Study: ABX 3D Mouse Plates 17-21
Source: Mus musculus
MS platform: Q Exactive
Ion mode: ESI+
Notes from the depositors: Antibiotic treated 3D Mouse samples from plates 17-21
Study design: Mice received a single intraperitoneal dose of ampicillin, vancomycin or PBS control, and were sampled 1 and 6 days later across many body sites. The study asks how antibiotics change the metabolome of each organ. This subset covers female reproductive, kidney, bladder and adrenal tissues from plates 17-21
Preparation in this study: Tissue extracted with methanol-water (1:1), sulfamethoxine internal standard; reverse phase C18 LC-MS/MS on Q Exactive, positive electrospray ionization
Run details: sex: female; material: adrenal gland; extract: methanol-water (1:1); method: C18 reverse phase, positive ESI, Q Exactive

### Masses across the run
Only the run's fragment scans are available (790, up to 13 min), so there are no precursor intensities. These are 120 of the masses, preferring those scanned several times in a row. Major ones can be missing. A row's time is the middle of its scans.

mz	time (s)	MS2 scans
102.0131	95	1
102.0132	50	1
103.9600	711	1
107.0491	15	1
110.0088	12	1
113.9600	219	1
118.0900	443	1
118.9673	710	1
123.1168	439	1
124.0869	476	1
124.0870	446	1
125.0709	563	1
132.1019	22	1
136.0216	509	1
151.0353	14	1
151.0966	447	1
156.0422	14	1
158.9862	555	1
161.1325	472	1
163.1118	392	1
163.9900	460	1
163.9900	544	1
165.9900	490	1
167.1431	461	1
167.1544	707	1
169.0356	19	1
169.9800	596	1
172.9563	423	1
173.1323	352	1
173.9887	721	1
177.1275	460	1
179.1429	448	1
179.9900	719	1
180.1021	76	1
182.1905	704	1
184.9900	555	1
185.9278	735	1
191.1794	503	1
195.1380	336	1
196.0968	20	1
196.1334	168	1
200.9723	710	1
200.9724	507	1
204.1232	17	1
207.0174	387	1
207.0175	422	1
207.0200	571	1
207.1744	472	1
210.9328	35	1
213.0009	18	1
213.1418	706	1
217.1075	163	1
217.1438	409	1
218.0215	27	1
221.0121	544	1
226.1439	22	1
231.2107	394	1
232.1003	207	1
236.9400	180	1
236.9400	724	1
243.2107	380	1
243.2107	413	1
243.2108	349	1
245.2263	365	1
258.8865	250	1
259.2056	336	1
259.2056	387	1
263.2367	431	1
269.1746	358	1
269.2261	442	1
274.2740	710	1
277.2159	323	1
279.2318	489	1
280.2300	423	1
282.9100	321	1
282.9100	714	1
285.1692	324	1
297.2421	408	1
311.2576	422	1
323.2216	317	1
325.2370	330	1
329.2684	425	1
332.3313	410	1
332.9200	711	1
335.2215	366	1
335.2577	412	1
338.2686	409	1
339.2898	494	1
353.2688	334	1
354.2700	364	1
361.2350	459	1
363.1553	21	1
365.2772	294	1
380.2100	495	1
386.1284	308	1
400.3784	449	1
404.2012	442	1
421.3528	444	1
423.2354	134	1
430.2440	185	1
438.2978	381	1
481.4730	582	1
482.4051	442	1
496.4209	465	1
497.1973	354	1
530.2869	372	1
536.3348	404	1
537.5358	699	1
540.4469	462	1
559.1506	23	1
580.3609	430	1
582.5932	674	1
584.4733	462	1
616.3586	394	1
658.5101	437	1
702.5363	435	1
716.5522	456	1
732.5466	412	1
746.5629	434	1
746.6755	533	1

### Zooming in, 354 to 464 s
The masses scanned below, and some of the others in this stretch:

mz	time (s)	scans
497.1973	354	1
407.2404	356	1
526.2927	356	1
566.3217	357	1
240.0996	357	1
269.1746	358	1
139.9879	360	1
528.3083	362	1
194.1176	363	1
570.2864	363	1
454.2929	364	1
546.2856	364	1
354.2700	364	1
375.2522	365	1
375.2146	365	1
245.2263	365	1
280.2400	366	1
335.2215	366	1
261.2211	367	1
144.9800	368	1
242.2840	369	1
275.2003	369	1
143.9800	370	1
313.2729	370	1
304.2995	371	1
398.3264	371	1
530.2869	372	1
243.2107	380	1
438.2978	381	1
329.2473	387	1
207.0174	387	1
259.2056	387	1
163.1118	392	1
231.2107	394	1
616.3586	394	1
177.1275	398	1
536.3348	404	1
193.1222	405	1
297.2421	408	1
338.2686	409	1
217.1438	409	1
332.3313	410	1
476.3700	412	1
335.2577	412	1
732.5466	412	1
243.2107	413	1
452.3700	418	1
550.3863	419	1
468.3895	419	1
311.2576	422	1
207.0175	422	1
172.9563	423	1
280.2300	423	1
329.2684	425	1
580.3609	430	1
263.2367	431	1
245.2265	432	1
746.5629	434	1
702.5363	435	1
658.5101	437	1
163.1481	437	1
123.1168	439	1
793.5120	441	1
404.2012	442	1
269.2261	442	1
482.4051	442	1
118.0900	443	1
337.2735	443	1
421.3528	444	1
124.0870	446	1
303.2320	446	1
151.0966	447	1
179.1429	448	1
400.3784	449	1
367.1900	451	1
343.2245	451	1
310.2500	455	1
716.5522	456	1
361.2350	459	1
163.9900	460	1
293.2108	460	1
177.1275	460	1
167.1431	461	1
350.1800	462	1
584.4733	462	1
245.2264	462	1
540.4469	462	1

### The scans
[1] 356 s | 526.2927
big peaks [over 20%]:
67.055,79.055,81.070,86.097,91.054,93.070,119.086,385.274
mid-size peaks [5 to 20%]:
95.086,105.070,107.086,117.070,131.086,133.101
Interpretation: Fragments are those of a lysophosphatidylethanolamine. Mass fits LPE 22:6, C27H44NO7P, as [M+H]+.
Peak formulas, by exact mass:
- m/z 67.055 C5H7+
- m/z 79.055 C6H7+
- m/z 81.070 C6H9+
- m/z 91.054 C7H7+
- m/z 93.070 C7H9+
- m/z 95.086 C7H11+
- m/z 105.070 C8H9+
- m/z 107.086 C8H11+
- m/z 117.070 C9H9+
- m/z 119.086 C9H11+
- m/z 131.086 C10H11+
- m/z 133.101 C10H13+
- m/z 385.274 C25H37O3+

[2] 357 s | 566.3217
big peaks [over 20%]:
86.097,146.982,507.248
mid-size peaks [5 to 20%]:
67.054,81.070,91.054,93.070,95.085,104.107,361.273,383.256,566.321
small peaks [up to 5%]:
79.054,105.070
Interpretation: Ion C28H50NNaO7P+, likely [M+Na]+ of C28H50NO7P; structure open. Estimated probability 0.98. Class: Glycerophospholipids.
Peak formulas, by exact mass:
- m/z 67.054 C5H7+
- m/z 79.054 C6H7+
- m/z 81.070 C6H9+
- m/z 86.097 C5H12N+
- m/z 91.054 C7H7+
- m/z 93.070 C7H9+
- m/z 95.085 C7H11+
- m/z 104.107 C5H14NO+
- m/z 105.070 C8H9+
- m/z 146.982 C2H5NaO4P+
- m/z 507.248 C25H41NaO7P+ (loss of C3H9N)
- m/z 566.321 C28H50NNaO7P+ precursor

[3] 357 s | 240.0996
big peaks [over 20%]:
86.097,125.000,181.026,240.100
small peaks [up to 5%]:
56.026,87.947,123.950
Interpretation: Tentatively C[N+](C)(C)CCOP(=O)(O)OCCC=O or a related isomer (C8H19NO5P, [M]+). Estimated probability 0.50. Class: Organic phosphoric acids and derivatives.
Peak formulas, by exact mass:
- m/z 86.097 C5H12N+
- m/z 125.000 C2H6O4P+
- m/z 181.026 C5H10O5P+ (loss of C3H9N)
- m/z 240.100 C8H19NO5P+ precursor

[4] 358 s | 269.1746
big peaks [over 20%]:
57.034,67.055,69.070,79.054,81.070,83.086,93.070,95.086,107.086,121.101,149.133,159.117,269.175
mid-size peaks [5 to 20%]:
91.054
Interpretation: Composition C15H25O4+; not identified further. Estimated probability 1.00.
Peak formulas, by exact mass:
- m/z 57.034 C3H5O+
- m/z 67.055 C5H7+
- m/z 69.070 C5H9+
- m/z 79.054 C6H7+
- m/z 81.070 C6H9+
- m/z 83.086 C6H11+
- m/z 91.054 C7H7+
- m/z 93.070 C7H9+
- m/z 95.086 C7H11+
- m/z 107.086 C8H11+
- m/z 121.101 C9H13+
- m/z 149.133 C11H17+
- m/z 159.117 C12H15+
- m/z 269.175 C15H25O4+ precursor

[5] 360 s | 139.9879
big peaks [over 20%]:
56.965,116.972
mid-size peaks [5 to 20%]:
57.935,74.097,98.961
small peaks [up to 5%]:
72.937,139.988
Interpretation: Reads as inorganic or metal-containing ion. Estimated probability 0.80.

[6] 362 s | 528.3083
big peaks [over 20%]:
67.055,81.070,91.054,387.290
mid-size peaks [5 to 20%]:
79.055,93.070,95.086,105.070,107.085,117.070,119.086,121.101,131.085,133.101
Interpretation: LPE 22:5, C27H46NO7P, [M+H]+; lysophosphatidylethanolamine by its class-specific fragments.
Peak formulas, by exact mass:
- m/z 67.055 C5H7+
- m/z 79.055 C6H7+
- m/z 81.070 C6H9+
- m/z 91.054 C7H7+
- m/z 93.070 C7H9+
- m/z 95.086 C7H11+
- m/z 105.070 C8H9+
- m/z 107.085 C8H11+
- m/z 117.070 C9H9+
- m/z 119.086 C9H11+
- m/z 121.101 C9H13+
- m/z 131.085 C10H11+
- m/z 133.101 C10H13+
- m/z 387.290 C25H39O3+

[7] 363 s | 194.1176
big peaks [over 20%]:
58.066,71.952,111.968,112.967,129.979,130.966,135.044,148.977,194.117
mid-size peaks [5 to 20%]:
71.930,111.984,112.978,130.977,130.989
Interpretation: Composition C11H16NO2+; not identified further. Some main peaks are unassigned, so the spectrum may be mixed.

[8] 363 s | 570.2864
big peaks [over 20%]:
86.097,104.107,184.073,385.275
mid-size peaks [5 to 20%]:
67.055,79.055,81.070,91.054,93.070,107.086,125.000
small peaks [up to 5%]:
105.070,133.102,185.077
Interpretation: Small ions: 107.086 C8H11+, 104.107 C5H14NO+, 93.070 C7H9+, 91.054 C7H7+, 86.097 C5H12N+, 81.070 C6H9+, 79.055 C6H7+, 67.055 C5H7+. Formula: undetermined. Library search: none.

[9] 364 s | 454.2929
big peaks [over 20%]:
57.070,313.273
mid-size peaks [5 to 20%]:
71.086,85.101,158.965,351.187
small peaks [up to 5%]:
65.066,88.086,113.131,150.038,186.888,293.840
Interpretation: Lipid: LPE 16:0 (C21H44NO7P, [M+H]+).
Peak formulas, by exact mass:
- m/z 57.070 C4H9+
- m/z 71.086 C5H11+
- m/z 85.101 C6H13+
- m/z 313.273 C19H37O3+

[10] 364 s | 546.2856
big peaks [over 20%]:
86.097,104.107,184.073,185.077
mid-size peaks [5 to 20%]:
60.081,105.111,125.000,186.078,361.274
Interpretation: Tentatively the lipid LPS 20:4 (C26H44NO9P, [M+H]+). Estimated probability 0.67.
Peak formulas, by exact mass:
- m/z 60.081 C3H10N+
- m/z 86.097 C5H12N+
- m/z 104.107 C5H14NO+
- m/z 125.000 C2H6O4P+
- m/z 184.073 C5H15NO4P+
- m/z 361.274 C23H37O3+

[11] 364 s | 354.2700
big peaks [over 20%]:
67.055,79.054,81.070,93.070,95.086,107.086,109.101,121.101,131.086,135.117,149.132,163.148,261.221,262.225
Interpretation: Small ions: 149.132 C11H17+, 135.117 C10H15+, 131.086 C10H11+, 121.101 C9H13+, 109.101 C8H13+, 107.086 C8H11+, 95.086 C7H11+, 93.070 C7H9+, 81.070 C6H9+, 79.054 C6H7+, 67.055 C5H7+. Formula: undetermined. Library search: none.

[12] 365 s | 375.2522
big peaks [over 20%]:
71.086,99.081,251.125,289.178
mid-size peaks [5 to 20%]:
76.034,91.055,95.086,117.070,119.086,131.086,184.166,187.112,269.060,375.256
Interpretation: Composition C23H35O4+; not identified further. A better scan would help confirm this. Estimated probability 0.95.
Peak formulas, by exact mass:
- m/z 71.086 C5H11+
- m/z 91.055 C7H7+
- m/z 95.086 C7H11+
- m/z 99.081 C6H11O+
- m/z 117.070 C9H9+
- m/z 119.086 C9H11+
- m/z 131.086 C10H11+
- m/z 187.112 C13H15O+
- m/z 375.256 C23H35O4+ precursor

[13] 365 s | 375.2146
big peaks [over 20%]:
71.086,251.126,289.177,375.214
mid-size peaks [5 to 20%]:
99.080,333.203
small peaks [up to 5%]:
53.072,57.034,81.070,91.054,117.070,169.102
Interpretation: Tentative composition C20H32NaO5+. Another ion of the same compound would help confirm this. Estimated probability 0.54.
Peak formulas, by exact mass:
- m/z 57.034 C3H5O+
- m/z 71.086 C5H11+
- m/z 81.070 C6H9+
- m/z 91.054 C7H7+
- m/z 99.080 C6H11O+
- m/z 117.070 C9H9+
- m/z 169.102 C13H13+
- m/z 251.126 C12H20NaO4+
- m/z 289.177 C16H26NaO3+ (loss of C4H6O2)
- m/z 333.203 C18H30NaO4+ (loss of C2H2O)
- m/z 375.214 C20H32NaO5+ precursor

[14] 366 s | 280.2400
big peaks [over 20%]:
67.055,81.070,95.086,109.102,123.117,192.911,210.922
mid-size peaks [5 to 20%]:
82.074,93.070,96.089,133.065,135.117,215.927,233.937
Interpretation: Tentative composition C16H35KN+. Another ion of the same compound would help confirm this.

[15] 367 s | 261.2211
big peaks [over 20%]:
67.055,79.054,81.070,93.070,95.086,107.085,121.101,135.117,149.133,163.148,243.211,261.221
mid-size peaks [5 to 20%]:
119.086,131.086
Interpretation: Composition C18H29O+; not identified further. Estimated probability 1.00.
Peak formulas, by exact mass:
- m/z 67.055 C5H7+
- m/z 79.054 C6H7+
- m/z 81.070 C6H9+
- m/z 93.070 C7H9+
- m/z 95.086 C7H11+
- m/z 107.085 C8H11+
- m/z 119.086 C9H11+
- m/z 121.101 C9H13+
- m/z 131.086 C10H11+
- m/z 135.117 C10H15+
- m/z 149.133 C11H17+
- m/z 163.148 C12H19+ (loss of C6H10O)
- m/z 243.211 C18H27+ (loss of H2O)
- m/z 261.221 C18H29O+ precursor

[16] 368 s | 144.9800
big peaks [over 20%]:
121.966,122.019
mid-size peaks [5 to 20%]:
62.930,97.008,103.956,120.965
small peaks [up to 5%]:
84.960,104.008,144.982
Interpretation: Reads as inorganic or metal-containing ion. Estimated probability 0.80.

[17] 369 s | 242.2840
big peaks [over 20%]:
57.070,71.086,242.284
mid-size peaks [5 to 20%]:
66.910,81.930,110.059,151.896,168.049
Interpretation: Composition C16H36N+; not identified further. Estimated probability 1.00. Class: Organonitrogen compounds.
Peak formulas, by exact mass:
- m/z 57.070 C4H9+
- m/z 71.086 C5H11+
- m/z 242.284 C16H36N+ precursor

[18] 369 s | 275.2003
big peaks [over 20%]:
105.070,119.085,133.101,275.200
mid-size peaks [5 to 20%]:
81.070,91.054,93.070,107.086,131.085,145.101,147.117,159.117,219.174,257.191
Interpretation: Composition C18H27O2+; not identified further. Estimated probability 1.00. Class: Fatty Acyls.
Peak formulas, by exact mass:
- m/z 81.070 C6H9+
- m/z 91.054 C7H7+
- m/z 93.070 C7H9+
- m/z 105.070 C8H9+
- m/z 107.086 C8H11+
- m/z 119.085 C9H11+
- m/z 131.085 C10H11+
- m/z 133.101 C10H13+
- m/z 145.101 C11H13+
- m/z 147.117 C11H15+
- m/z 159.117 C12H15+
- m/z 219.174 C15H23O+ (loss of C3H4O)
- m/z 257.191 C18H25O+ (loss of H2O)
- m/z 275.200 C18H27O2+ precursor

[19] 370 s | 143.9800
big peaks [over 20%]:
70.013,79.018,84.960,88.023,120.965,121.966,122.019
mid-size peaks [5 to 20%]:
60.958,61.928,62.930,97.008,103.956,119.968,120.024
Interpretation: Reads as inorganic or metal-containing ion. Estimated probability 0.80.

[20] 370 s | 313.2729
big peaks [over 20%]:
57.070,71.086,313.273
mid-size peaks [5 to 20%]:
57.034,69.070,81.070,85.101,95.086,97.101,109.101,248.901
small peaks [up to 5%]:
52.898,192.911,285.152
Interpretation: Likely the lipid MG 16:0 (C19H38O4, [M+H-H2O]+). Estimated probability 0.81.
Peak formulas, by exact mass:
- m/z 57.034 C3H5O+
- m/z 57.070 C4H9+
- m/z 69.070 C5H9+
- m/z 71.086 C5H11+
- m/z 81.070 C6H9+
- m/z 85.101 C6H13+
- m/z 95.086 C7H11+
- m/z 97.101 C7H13+
- m/z 109.101 C8H13+
- m/z 313.273 C19H37O3+ precursor

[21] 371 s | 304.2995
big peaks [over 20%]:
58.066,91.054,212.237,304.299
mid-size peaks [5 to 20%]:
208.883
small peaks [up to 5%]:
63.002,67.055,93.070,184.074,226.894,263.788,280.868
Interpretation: [M]+ of C21H38N: Benzododecinium, CCCCCCCCCCCC[N+](C)(C)Cc1ccccc1, or an isomer much like it. Estimated probability 0.95. Class: Benzene and substituted derivatives.
Peak formulas, by exact mass:
- m/z 58.066 C3H8N+
- m/z 67.055 C5H7+
- m/z 91.054 C7H7+
- m/z 93.070 C7H9+
- m/z 212.237 C14H30N+ (loss of C7H8)
- m/z 304.299 C21H38N+ precursor

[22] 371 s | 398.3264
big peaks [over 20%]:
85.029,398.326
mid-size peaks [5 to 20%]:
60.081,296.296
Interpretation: Composition C23H44NO4+; not identified further. Estimated probability 1.00. Class: Fatty Acyls.
Peak formulas, by exact mass:
- m/z 60.081 C3H10N+
- m/z 85.029 C4H5O2+
- m/z 296.296 C19H38NO+
- m/z 398.326 C23H44NO4+ precursor

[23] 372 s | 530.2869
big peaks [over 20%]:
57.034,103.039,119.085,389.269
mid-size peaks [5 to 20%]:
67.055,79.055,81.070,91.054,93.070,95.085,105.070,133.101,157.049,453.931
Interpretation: Composition C26H45NO8P+; not identified further. Estimated probability 0.92. Class: Glycerophospholipids.
Peak formulas, by exact mass:
- m/z 57.034 C3H5O+
- m/z 67.055 C5H7+
- m/z 79.055 C6H7+
- m/z 81.070 C6H9+
- m/z 91.054 C7H7+
- m/z 93.070 C7H9+
- m/z 95.085 C7H11+
- m/z 103.039 C4H7O3+
- m/z 105.070 C8H9+
- m/z 119.085 C9H11+
- m/z 133.101 C10H13+
- m/z 157.049 C7H9O4+
- m/z 389.269 C24H37O4+

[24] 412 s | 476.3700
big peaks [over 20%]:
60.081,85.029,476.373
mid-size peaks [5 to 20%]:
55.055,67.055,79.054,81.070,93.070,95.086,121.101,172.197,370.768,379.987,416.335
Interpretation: Small ions: 121.101 C9H13+, 95.086 C7H11+, 93.070 C7H9+, 85.029 C4H5O2+, 81.070 C6H9+, 79.054 C6H7+, 67.055 C5H7+, 60.081 C3H10N+, 55.055 C4H7+. Formula candidates: C24H50N3O6+, score 0.47. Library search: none.

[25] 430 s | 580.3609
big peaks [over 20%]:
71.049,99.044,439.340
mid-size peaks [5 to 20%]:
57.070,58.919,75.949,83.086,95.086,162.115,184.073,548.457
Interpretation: Composition C28H55NO9P+; not identified further. Estimated probability 0.99. Class: Glycerophospholipids.
Peak formulas, by exact mass:
- m/z 57.070 C4H9+
- m/z 71.049 C4H7O+
- m/z 83.086 C6H11+
- m/z 95.086 C7H11+
- m/z 99.044 C5H7O2+
- m/z 184.073 C5H15NO4P+
- m/z 439.340 C26H47O5+

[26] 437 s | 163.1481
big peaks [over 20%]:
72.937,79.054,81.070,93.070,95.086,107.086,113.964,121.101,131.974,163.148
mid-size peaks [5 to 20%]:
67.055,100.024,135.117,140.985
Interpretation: Composition C12H19+; not identified further. Estimated probability 0.99.
Peak formulas, by exact mass:
- m/z 67.055 C5H7+ (loss of C7H12)
- m/z 79.054 C6H7+ (loss of C6H12)
- m/z 81.070 C6H9+ (loss of C6H10)
- m/z 93.070 C7H9+ (loss of C5H10)
- m/z 95.086 C7H11+ (loss of C5H8)
- m/z 107.086 C8H11+ (loss of C4H8)
- m/z 121.101 C9H13+ (loss of C3H6)
- m/z 135.117 C10H15+ (loss of C2H4)
- m/z 163.148 C12H19+ precursor

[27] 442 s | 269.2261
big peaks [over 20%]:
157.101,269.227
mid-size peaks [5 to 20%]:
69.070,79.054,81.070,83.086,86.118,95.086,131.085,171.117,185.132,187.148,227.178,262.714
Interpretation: Composition C20H29+; not identified further. Estimated probability 1.00.
Chance of each structure for C20H30O [M+H-H2O]+:
- Dehydroabietinol, CC(C)c1ccc2c(c1)CCC1C(C)(CO)CCCC21C: 0.23
- CC(C)c1ccc2c(c1)C(O)CC1C(C)(C)CCCC21C: 0.06
- none of these: 0.71
Peak formulas, by exact mass:
- m/z 69.070 C5H9+
- m/z 79.054 C6H7+
- m/z 81.070 C6H9+
- m/z 83.086 C6H11+
- m/z 95.086 C7H11+
- m/z 131.085 C10H11+
- m/z 157.101 C12H13+
- m/z 171.117 C13H15+ (loss of C7H14)
- m/z 185.132 C14H17+ (loss of C6H12)
- m/z 187.148 C14H19+ (loss of C6H10)
- m/z 269.227 C20H29+ precursor

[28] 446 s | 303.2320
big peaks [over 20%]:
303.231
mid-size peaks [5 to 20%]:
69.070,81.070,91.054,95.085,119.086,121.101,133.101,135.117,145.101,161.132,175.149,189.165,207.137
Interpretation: Composition C20H31O2+; not identified further. Estimated probability 1.00.
Peak formulas, by exact mass:
- m/z 69.070 C5H9+
- m/z 81.070 C6H9+
- m/z 91.054 C7H7+
- m/z 95.085 C7H11+
- m/z 119.086 C9H11+
- m/z 121.101 C9H13+
- m/z 133.101 C10H13+
- m/z 135.117 C10H15+
- m/z 145.101 C11H13+
- m/z 161.132 C12H17+
- m/z 175.149 C13H19+
- m/z 207.137 C13H19O2+ (loss of C7H12)
- m/z 303.231 C20H31O2+ precursor

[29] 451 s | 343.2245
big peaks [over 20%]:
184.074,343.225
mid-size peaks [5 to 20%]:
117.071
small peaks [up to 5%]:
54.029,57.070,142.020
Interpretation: Small ions: 117.071 C9H9+, 57.070 C4H9+. Formula: undetermined. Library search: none.

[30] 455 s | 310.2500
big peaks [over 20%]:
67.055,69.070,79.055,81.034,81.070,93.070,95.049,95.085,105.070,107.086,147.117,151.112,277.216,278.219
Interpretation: Small ions: 151.112 C10H15O+, 147.117 C11H15+, 107.086 C8H11+, 105.070 C8H9+, 95.085 C7H11+, 95.049 C6H7O+, 93.070 C7H9+, 81.070 C6H9+, 81.034 C5H5O+, 79.055 C6H7+, 69.070 C5H9+, 67.055 C5H7+. Formula: undetermined. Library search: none.

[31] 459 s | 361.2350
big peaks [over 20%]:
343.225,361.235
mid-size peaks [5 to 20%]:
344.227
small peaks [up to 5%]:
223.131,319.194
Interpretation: Ion C20H34NaO4+, likely [M+Na]+ of C20H34O4; structure open. Estimated probability 0.93.
Peak formulas, by exact mass:
- m/z 223.131 C11H20NaO3+
- m/z 343.225 C20H32NaO3+ (loss of H2O)
- m/z 361.235 C20H34NaO4+ precursor

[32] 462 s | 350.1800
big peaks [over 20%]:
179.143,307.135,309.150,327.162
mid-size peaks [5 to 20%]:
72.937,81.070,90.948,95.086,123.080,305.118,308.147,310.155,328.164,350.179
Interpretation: Small ions: 123.080 C8H11O+, 95.086 C7H11+, 81.070 C6H9+. Formula: undetermined. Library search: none.

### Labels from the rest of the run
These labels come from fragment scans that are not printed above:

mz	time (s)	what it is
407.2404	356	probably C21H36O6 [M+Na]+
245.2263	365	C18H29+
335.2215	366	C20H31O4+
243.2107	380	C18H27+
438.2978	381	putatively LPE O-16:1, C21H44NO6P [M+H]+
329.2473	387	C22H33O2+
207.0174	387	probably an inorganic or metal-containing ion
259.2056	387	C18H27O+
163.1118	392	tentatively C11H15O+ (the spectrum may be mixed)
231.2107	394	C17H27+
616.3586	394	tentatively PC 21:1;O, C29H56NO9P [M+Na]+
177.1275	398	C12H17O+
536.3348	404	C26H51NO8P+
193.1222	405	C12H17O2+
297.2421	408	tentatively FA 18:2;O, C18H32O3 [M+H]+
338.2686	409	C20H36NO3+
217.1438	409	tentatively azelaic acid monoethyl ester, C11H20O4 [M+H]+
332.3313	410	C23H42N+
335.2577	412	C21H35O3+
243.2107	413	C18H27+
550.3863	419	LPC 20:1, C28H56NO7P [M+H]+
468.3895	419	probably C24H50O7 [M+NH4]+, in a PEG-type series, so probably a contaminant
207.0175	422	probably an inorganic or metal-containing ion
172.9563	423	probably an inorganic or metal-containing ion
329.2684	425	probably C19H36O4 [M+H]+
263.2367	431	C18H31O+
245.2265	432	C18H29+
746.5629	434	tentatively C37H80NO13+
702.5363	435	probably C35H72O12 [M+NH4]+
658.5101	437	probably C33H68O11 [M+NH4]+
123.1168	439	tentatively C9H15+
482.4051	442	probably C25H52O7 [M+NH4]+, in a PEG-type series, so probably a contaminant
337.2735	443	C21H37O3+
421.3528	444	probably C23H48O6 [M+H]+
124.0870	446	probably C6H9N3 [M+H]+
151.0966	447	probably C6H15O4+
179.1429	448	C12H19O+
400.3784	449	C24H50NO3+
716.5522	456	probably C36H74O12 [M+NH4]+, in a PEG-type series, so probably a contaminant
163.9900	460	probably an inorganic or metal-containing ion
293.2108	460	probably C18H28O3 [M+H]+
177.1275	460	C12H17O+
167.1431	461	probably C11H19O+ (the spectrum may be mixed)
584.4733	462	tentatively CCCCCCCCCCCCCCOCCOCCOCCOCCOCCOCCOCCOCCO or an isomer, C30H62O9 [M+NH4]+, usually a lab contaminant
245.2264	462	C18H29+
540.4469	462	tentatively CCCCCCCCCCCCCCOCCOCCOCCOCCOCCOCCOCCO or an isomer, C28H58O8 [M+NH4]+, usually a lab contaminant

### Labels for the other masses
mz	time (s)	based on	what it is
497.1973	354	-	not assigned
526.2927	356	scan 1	LPE 22:6, C27H44NO7P [M+H]+
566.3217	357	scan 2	probably C28H50NO7P [M+Na]+
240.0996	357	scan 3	tentatively C[N+](C)(C)CCOP(=O)(O)OCCC=O or an isomer, C8H19NO5P [M]+
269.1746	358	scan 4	C15H25O4+
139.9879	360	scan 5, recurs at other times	probably an inorganic or metal-containing ion (perhaps background, or a peak's tail)
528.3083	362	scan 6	LPE 22:5, C27H46NO7P [M+H]+
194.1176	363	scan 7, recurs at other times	probably C11H16NO2+ (the spectrum may be mixed) (perhaps background, or a peak's tail)
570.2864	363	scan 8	not assigned
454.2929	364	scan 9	LPE 16:0, C21H44NO7P [M+H]+
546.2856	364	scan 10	tentatively LPS 20:4, C26H44NO9P [M+H]+
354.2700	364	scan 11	not assigned
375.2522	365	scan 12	probably C23H35O4+
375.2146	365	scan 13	tentatively C20H32NaO5+
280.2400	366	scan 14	tentatively C16H35KN+
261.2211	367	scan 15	C18H29O+
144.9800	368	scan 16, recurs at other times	probably an inorganic or metal-containing ion (perhaps background, or a peak's tail)
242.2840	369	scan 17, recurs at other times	C16H36N+ (perhaps background, or a peak's tail)
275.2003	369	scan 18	C18H27O2+
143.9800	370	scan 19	probably an inorganic or metal-containing ion
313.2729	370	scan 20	likely MG 16:0, C19H38O4 [M+H-H2O]+
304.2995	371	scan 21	Benzododecinium or an isomer, C21H38N [M]+, usually a lab contaminant
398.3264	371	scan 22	C23H44NO4+
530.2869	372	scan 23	C26H45NO8P+
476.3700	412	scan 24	not assigned
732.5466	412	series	probably a PEG-type polymer or detergent, one of a series 44.026 Da apart in neutral mass
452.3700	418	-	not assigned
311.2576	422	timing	probably [M+H-H2O]+ of the molecule that gives 329.2684 (C19H36O4)
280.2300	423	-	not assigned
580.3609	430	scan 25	C28H55NO9P+
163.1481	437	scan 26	C12H19+
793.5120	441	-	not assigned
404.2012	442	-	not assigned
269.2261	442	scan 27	C20H29+
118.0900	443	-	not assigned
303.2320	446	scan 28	C20H31O2+
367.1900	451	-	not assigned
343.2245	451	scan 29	not assigned
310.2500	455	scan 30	not assigned
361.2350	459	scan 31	probably C20H34O4 [M+Na]+
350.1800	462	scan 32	not assigned

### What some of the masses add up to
- At 425 s, 2 masses probably come from one molecule, C19H36O4: 329.2684 [M+H]+ and 311.2576 [M+H-H2O]+.